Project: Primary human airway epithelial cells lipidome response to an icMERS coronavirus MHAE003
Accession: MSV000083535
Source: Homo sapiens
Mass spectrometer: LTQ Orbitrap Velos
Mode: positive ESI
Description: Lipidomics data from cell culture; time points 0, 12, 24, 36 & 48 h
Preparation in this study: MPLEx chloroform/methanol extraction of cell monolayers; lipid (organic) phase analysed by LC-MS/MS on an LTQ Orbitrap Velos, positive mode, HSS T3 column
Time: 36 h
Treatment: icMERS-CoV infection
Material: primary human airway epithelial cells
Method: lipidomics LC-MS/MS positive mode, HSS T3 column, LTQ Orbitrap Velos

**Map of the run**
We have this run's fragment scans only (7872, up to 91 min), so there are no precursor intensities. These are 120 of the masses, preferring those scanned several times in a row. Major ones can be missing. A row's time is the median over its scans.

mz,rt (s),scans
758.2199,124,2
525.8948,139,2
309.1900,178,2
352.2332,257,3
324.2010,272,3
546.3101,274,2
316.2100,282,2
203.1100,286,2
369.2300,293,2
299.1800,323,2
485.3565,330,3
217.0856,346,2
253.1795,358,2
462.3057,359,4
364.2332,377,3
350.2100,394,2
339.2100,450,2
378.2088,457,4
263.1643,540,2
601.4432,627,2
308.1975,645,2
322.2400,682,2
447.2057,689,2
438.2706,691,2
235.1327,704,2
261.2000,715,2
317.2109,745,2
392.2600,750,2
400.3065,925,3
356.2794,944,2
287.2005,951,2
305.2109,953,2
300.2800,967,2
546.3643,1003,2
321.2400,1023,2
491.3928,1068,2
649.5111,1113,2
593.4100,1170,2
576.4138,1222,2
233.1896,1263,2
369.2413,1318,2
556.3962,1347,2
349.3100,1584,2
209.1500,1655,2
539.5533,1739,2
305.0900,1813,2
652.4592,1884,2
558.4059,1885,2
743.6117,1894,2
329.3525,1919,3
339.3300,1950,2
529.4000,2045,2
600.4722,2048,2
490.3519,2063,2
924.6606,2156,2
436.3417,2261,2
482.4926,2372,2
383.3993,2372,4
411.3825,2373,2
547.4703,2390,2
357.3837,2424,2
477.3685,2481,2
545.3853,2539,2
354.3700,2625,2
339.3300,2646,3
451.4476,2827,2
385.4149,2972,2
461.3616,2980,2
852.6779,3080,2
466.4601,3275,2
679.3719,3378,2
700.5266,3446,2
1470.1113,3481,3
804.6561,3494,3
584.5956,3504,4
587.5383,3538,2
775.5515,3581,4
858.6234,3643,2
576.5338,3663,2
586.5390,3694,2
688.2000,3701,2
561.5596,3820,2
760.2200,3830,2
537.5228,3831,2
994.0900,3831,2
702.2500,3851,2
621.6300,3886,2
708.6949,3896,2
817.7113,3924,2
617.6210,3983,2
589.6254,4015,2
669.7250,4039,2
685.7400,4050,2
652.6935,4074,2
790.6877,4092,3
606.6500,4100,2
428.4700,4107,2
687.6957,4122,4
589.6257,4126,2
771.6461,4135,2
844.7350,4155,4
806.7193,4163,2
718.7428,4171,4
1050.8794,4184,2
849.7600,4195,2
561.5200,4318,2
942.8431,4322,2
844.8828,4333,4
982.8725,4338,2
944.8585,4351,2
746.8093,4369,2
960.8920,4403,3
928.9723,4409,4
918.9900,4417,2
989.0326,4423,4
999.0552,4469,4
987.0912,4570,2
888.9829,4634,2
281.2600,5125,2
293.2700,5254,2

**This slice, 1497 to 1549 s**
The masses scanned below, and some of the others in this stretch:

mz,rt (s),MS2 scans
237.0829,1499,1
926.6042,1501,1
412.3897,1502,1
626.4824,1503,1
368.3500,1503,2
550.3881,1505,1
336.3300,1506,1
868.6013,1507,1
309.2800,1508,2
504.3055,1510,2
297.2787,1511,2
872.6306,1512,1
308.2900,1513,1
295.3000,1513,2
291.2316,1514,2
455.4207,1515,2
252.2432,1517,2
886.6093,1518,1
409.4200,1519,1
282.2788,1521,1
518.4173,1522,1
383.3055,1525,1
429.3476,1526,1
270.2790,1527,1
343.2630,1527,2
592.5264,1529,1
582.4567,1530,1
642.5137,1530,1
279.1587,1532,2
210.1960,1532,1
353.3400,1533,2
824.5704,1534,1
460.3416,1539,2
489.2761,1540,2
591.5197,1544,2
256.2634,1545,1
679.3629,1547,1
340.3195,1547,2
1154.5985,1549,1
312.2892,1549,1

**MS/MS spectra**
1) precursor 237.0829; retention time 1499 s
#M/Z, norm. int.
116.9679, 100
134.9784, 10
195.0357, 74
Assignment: Reads as inorganic or metal-containing ion. (p = 0.93)

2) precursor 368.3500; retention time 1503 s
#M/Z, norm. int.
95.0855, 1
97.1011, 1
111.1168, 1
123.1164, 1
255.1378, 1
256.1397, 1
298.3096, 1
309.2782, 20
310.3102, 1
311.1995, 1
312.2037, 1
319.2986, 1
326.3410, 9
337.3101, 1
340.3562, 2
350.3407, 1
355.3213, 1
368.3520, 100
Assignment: Tentative composition C23H46NO2+. (p = 0.79).
Assigned peaks:
  95.0855 C7H11+
  97.1011 C7H13+
  111.1168 C8H15+
  298.3096 C19H40NO+ (loss of C4H6O)
  309.2782 C20H37O2+ (loss of C3H9N)
  310.3102 C20H40NO+ (loss of C3H6O)
  319.2986 C22H39O+
  326.3410 C21H44NO+ (loss of C2H2O)
  340.3562 C22H46NO+ (loss of CO)
  350.3407 C23H44NO+ (loss of H2O)
  368.3520 precursor

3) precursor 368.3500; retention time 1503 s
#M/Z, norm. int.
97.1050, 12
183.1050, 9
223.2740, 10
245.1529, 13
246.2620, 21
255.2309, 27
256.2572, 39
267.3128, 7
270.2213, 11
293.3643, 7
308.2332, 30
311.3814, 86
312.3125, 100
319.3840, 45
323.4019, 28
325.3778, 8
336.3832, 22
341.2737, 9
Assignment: Tentative composition C23H46NO2+. This scan alone may not settle the call.

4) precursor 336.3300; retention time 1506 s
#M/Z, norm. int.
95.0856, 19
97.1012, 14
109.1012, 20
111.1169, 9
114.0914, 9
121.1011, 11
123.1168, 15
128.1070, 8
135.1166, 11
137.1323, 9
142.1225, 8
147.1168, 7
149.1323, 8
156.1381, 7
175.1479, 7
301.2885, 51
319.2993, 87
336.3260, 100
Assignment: Small ions: 135.1166 C10H15+, 123.1168 C9H15+, 121.1011 C9H13+, 111.1169 C8H15+, 109.1012 C8H13+, 97.1012 C7H13+, 95.0856 C7H11+. No confident formula. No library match.

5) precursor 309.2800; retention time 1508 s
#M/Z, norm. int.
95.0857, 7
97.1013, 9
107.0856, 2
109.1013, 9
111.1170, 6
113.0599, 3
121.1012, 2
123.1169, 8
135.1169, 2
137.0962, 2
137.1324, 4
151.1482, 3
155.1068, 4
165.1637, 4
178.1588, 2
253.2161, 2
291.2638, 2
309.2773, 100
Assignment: The ion is C20H37O2+. (p = 1.00).
Assigned peaks:
  95.0857 C7H11+
  97.1013 C7H13+
  107.0856 C8H11+
  109.1013 C8H13+
  111.1170 C8H15+ (loss of C12H22O2)
  113.0599 C6H9O2+ (loss of C14H28)
  121.1012 C9H13+ (loss of C11H24O2)
  123.1169 C9H15+ (loss of C11H22O2)
  135.1169 C10H15+ (loss of C10H22O2)
  137.0962 C9H13O+ (loss of C11H24O)
  137.1324 C10H17+ (loss of C10H20O2)
  151.1482 C11H19+ (loss of C9H18O2)
  155.1068 C9H15O2+ (loss of C11H22)
  165.1637 C12H21+ (loss of C8H16O2)
  253.2161 C16H29O2+ (loss of C4H8)
  309.2773 precursor

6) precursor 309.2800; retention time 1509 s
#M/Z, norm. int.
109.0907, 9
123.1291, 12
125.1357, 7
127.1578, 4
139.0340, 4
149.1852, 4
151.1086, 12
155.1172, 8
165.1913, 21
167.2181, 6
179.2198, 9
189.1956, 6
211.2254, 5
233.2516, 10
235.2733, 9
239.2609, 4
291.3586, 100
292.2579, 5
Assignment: The ion is C20H37O2+. This scan alone may not settle the call. Some main peaks are unassigned, so the spectrum may be mixed.

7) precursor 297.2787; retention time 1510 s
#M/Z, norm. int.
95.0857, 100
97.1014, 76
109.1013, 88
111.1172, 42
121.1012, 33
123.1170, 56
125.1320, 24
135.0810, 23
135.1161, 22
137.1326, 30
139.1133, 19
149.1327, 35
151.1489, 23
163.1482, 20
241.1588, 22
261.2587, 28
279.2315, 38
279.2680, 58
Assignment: Likely formula C19H36O2 ([M+H]+, ion C19H37O2+). (p = 0.84).
Assigned peaks:
  95.0857 C7H11+
  97.1014 C7H13+
  109.1013 C8H13+ (loss of C11H24O2)
  111.1172 C8H15+ (loss of C11H22O2)
  121.1012 C9H13+
  123.1170 C9H15+ (loss of C10H22O2)
  125.1320 C9H17+ (loss of C10H20O2)
  135.1161 C10H15+
  137.1326 C10H17+ (loss of C9H20O2)
  149.1327 C11H17+
  151.1489 C11H19+ (loss of C8H18O2)
  163.1482 C12H19+
  261.2587 C19H33+ (loss of 2 H2O)
  279.2680 C19H35O+ (loss of H2O)

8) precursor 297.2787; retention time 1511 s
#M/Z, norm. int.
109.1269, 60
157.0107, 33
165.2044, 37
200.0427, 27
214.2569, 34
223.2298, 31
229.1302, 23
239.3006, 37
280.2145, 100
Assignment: Tentative composition C19H37O2+. This scan alone may not settle the call. Some main peaks are unassigned, so the spectrum may be mixed.

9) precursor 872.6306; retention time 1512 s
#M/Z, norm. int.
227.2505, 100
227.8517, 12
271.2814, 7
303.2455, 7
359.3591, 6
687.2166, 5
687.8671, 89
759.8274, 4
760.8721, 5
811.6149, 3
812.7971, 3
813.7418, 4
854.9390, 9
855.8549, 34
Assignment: The ion is C44H90NO15+. This scan alone may not settle the call. Some main peaks are unassigned, so the spectrum may be mixed.

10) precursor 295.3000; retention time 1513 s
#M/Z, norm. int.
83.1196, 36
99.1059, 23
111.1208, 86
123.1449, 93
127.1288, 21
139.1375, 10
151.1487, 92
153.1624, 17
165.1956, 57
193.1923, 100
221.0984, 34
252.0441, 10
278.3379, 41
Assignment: Tentative composition C20H39O+. This scan alone may not settle the call. Some main peaks are unassigned, so the spectrum may be mixed.

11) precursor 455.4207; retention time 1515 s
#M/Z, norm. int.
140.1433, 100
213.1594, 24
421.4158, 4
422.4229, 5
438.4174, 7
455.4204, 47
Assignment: Small ions: 140.1433 C9H18N+. Ranked ion formulas (unconfirmed): C27H55N2O3+ 0.26. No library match.

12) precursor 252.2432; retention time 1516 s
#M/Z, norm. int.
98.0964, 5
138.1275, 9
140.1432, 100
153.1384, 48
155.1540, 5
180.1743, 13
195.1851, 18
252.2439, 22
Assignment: Likely formula C15H29N3 ([M+H]+, ion C15H30N3+). (p = 0.98).
Assigned peaks:
  98.0964 C6H12N+ (loss of C9H18N2)
  138.1275 C9H16N+ (loss of C6H14N2)
  140.1432 C9H18N+ (loss of C6H12N2)
  153.1384 C9H17N2+ (loss of C6H13N)
  155.1540 C9H19N2+ (loss of C6H11N)
  180.1743 C12H22N+ (loss of C3H8N2)
  195.1851 C12H23N2+ (loss of C3H7N)
  252.2439 precursor

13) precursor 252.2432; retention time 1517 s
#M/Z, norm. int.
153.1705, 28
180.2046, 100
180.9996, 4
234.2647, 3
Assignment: The ion is C15H30N3+. This scan alone may not settle the call. Some main peaks are unassigned, so the spectrum may be mixed.

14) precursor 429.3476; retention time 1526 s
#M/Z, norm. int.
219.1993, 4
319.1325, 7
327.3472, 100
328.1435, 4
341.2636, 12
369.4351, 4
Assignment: Tentative composition C27H45N2O2+. This scan alone may not settle the call.

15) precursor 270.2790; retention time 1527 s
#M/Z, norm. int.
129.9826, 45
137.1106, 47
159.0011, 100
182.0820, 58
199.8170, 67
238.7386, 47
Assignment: Tentative composition C17H36NO+. Some main peaks are unassigned, so the spectrum may be mixed.

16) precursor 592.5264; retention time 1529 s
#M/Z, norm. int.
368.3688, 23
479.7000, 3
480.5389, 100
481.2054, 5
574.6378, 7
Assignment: Reads as inorganic or metal-containing ion. This scan alone may not settle the call. (p = 0.78)

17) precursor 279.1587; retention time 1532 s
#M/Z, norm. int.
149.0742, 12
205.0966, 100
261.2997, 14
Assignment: The ion is C16H23O4+. This scan alone may not settle the call. Some main peaks are unassigned, so the spectrum may be mixed.

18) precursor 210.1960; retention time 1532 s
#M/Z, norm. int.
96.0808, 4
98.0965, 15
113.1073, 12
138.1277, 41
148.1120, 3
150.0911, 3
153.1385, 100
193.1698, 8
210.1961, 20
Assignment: Likely formula C12H23N3 ([M+H]+, ion C12H24N3+). (p = 0.85).
Assigned peaks:
  96.0808 C6H10N+ (loss of C6H14N2)
  98.0965 C6H12N+ (loss of C6H12N2)
  113.1073 C6H13N2+ (loss of C6H11N)
  138.1277 C9H16N+ (loss of C3H8N2)
  153.1385 C9H17N2+ (loss of C3H7N)
  193.1698 C12H21N2+ (loss of NH3)
  210.1961 precursor

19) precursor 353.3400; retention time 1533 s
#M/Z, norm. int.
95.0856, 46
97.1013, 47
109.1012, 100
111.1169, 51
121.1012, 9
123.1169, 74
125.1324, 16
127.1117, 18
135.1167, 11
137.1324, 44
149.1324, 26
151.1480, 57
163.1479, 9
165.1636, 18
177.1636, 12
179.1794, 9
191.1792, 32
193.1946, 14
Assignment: Likely formula C23H44O2 ([M+H]+, ion C23H45O2+). (p = 0.93).
Assigned peaks:
  95.0856 C7H11+
  97.1013 C7H13+
  109.1012 C8H13+
  111.1169 C8H15+
  121.1012 C9H13+
  123.1169 C9H15+
  125.1324 C9H17+
  127.1117 C8H15O+
  135.1167 C10H15+
  137.1324 C10H17+
  149.1324 C11H17+
  151.1480 C11H19+
  163.1479 C12H19+
  165.1636 C12H21+ (loss of C11H24O2)
  177.1636 C13H21+
  179.1794 C13H23+ (loss of C10H22O2)
  191.1792 C14H23+
  193.1946 C14H25+ (loss of C9H20O2)

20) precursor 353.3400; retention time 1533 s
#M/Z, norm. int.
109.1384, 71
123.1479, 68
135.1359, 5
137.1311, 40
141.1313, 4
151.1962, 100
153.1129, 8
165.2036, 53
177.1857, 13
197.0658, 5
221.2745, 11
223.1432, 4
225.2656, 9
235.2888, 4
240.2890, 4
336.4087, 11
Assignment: The ion is C23H45O2+. This scan alone may not settle the call. Some main peaks are unassigned, so the spectrum may be mixed.

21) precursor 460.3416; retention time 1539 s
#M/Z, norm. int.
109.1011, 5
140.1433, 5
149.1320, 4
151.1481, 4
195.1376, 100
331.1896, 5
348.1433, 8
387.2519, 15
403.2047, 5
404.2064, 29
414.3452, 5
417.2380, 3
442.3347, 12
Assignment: The ion is C28H46NO4+. (p = 0.93).
Candidates for C28H42O4 [M+NH4]+, with the chance of each:
  CC(C)(C)c1cc(OOc2cc(C(C)(C)C)c(O)c(C(C)(C)C)c2)cc(C(C)(C)C)c1O (0.21)
  not listed (0.79)
Assigned peaks:
  109.1011 C8H13+
  140.1433 C9H18N+
  149.1320 C11H17+
  195.1376 C12H19O2+
  331.1896 C20H27O4+ (loss of C8H19N)
  387.2519 C24H35O4+ (loss of C4H11N)

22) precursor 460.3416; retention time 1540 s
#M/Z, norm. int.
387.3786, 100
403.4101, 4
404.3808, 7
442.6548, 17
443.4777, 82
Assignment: The ion is C28H46NO4+. This scan alone may not settle the call. Some main peaks are unassigned, so the spectrum may be mixed.

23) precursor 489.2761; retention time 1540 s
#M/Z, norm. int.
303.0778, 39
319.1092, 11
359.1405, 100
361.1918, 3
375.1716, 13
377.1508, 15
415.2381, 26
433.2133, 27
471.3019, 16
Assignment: Mass differences fit C4H8 to 433.2133. Ranked ion formulas (unconfirmed): C28H42O5P+ 0.17. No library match.

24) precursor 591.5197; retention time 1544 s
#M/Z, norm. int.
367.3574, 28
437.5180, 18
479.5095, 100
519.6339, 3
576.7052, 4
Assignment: Reads as inorganic or metal-containing ion. This scan alone may not settle the call. (p = 0.78)

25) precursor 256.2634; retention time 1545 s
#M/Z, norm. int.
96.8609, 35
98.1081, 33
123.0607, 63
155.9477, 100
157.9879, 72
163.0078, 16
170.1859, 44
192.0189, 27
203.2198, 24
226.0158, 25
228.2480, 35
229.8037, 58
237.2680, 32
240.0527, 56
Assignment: Tentative composition C16H34NO+. This scan alone may not settle the call. Some main peaks are unassigned, so the spectrum may be mixed.

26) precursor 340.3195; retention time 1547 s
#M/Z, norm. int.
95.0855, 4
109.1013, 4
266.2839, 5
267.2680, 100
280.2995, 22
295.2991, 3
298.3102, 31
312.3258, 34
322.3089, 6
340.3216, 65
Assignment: Likely formula C21H41NO2 ([M+H]+, ion C21H42NO2+). (p = 0.86).
Assigned peaks:
  266.2839 C18H36N+ (loss of C3H6O2)
  267.2680 C18H35O+ (loss of C3H7NO)
  280.2995 C19H38N+ (loss of C2H4O2)
  298.3102 C19H40NO+ (loss of C2H2O)
  312.3258 C20H42NO+ (loss of CO)
  322.3089 C21H40NO+ (loss of H2O)
  340.3216 precursor

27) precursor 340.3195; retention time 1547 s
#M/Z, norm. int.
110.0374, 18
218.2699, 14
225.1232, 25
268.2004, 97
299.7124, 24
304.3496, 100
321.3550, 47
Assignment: The ion is C21H42NO2+. This scan alone may not settle the call. Some main peaks are unassigned, so the spectrum may be mixed.

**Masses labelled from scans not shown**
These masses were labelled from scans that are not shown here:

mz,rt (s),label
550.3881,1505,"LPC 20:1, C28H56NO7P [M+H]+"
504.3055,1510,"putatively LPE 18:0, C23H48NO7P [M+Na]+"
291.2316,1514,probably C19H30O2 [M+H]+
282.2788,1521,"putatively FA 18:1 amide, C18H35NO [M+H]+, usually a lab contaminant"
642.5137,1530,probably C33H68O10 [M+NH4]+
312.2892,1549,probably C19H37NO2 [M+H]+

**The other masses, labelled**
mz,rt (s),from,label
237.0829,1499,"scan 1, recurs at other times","probably an inorganic or metal-containing ion (perhaps background, or a peak's tail)"
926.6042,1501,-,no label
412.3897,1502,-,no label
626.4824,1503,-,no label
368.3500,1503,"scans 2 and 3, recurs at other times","tentatively C23H46NO2+ (perhaps background, or a peak's tail)"
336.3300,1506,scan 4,no label
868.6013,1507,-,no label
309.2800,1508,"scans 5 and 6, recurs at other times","C20H37O2+ (perhaps background, or a peak's tail)"
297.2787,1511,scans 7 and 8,probably C19H36O2 [M+H]+
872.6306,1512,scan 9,probably C44H90NO15+ (the spectrum may be mixed)
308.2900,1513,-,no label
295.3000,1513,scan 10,tentatively C20H39O+ (the spectrum may be mixed)
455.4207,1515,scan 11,no label
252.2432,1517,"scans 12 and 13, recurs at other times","probably C15H29N3 [M+H]+ (perhaps background, or a peak's tail)"
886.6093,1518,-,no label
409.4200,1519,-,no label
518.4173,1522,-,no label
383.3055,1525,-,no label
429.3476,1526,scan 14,tentatively C27H45N2O2+
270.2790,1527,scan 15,tentatively C17H36NO+ (the spectrum may be mixed)
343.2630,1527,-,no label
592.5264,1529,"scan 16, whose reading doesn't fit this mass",no label
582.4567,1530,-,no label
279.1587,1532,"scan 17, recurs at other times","probably C16H23O4+ (the spectrum may be mixed) (perhaps background, or a peak's tail)"
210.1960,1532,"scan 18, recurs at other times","probably C12H23N3 [M+H]+ (perhaps background, or a peak's tail)"
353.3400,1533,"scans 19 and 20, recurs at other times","probably C23H44O2 [M+H]+ (perhaps background, or a peak's tail)"
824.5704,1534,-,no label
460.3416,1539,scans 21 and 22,C28H46NO4+
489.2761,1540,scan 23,no label
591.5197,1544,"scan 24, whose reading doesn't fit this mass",no label
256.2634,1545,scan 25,tentatively C16H34NO+ (the spectrum may be mixed)
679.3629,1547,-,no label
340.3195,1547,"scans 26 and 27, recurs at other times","probably C21H41NO2 [M+H]+ (perhaps background, or a peak's tail)"
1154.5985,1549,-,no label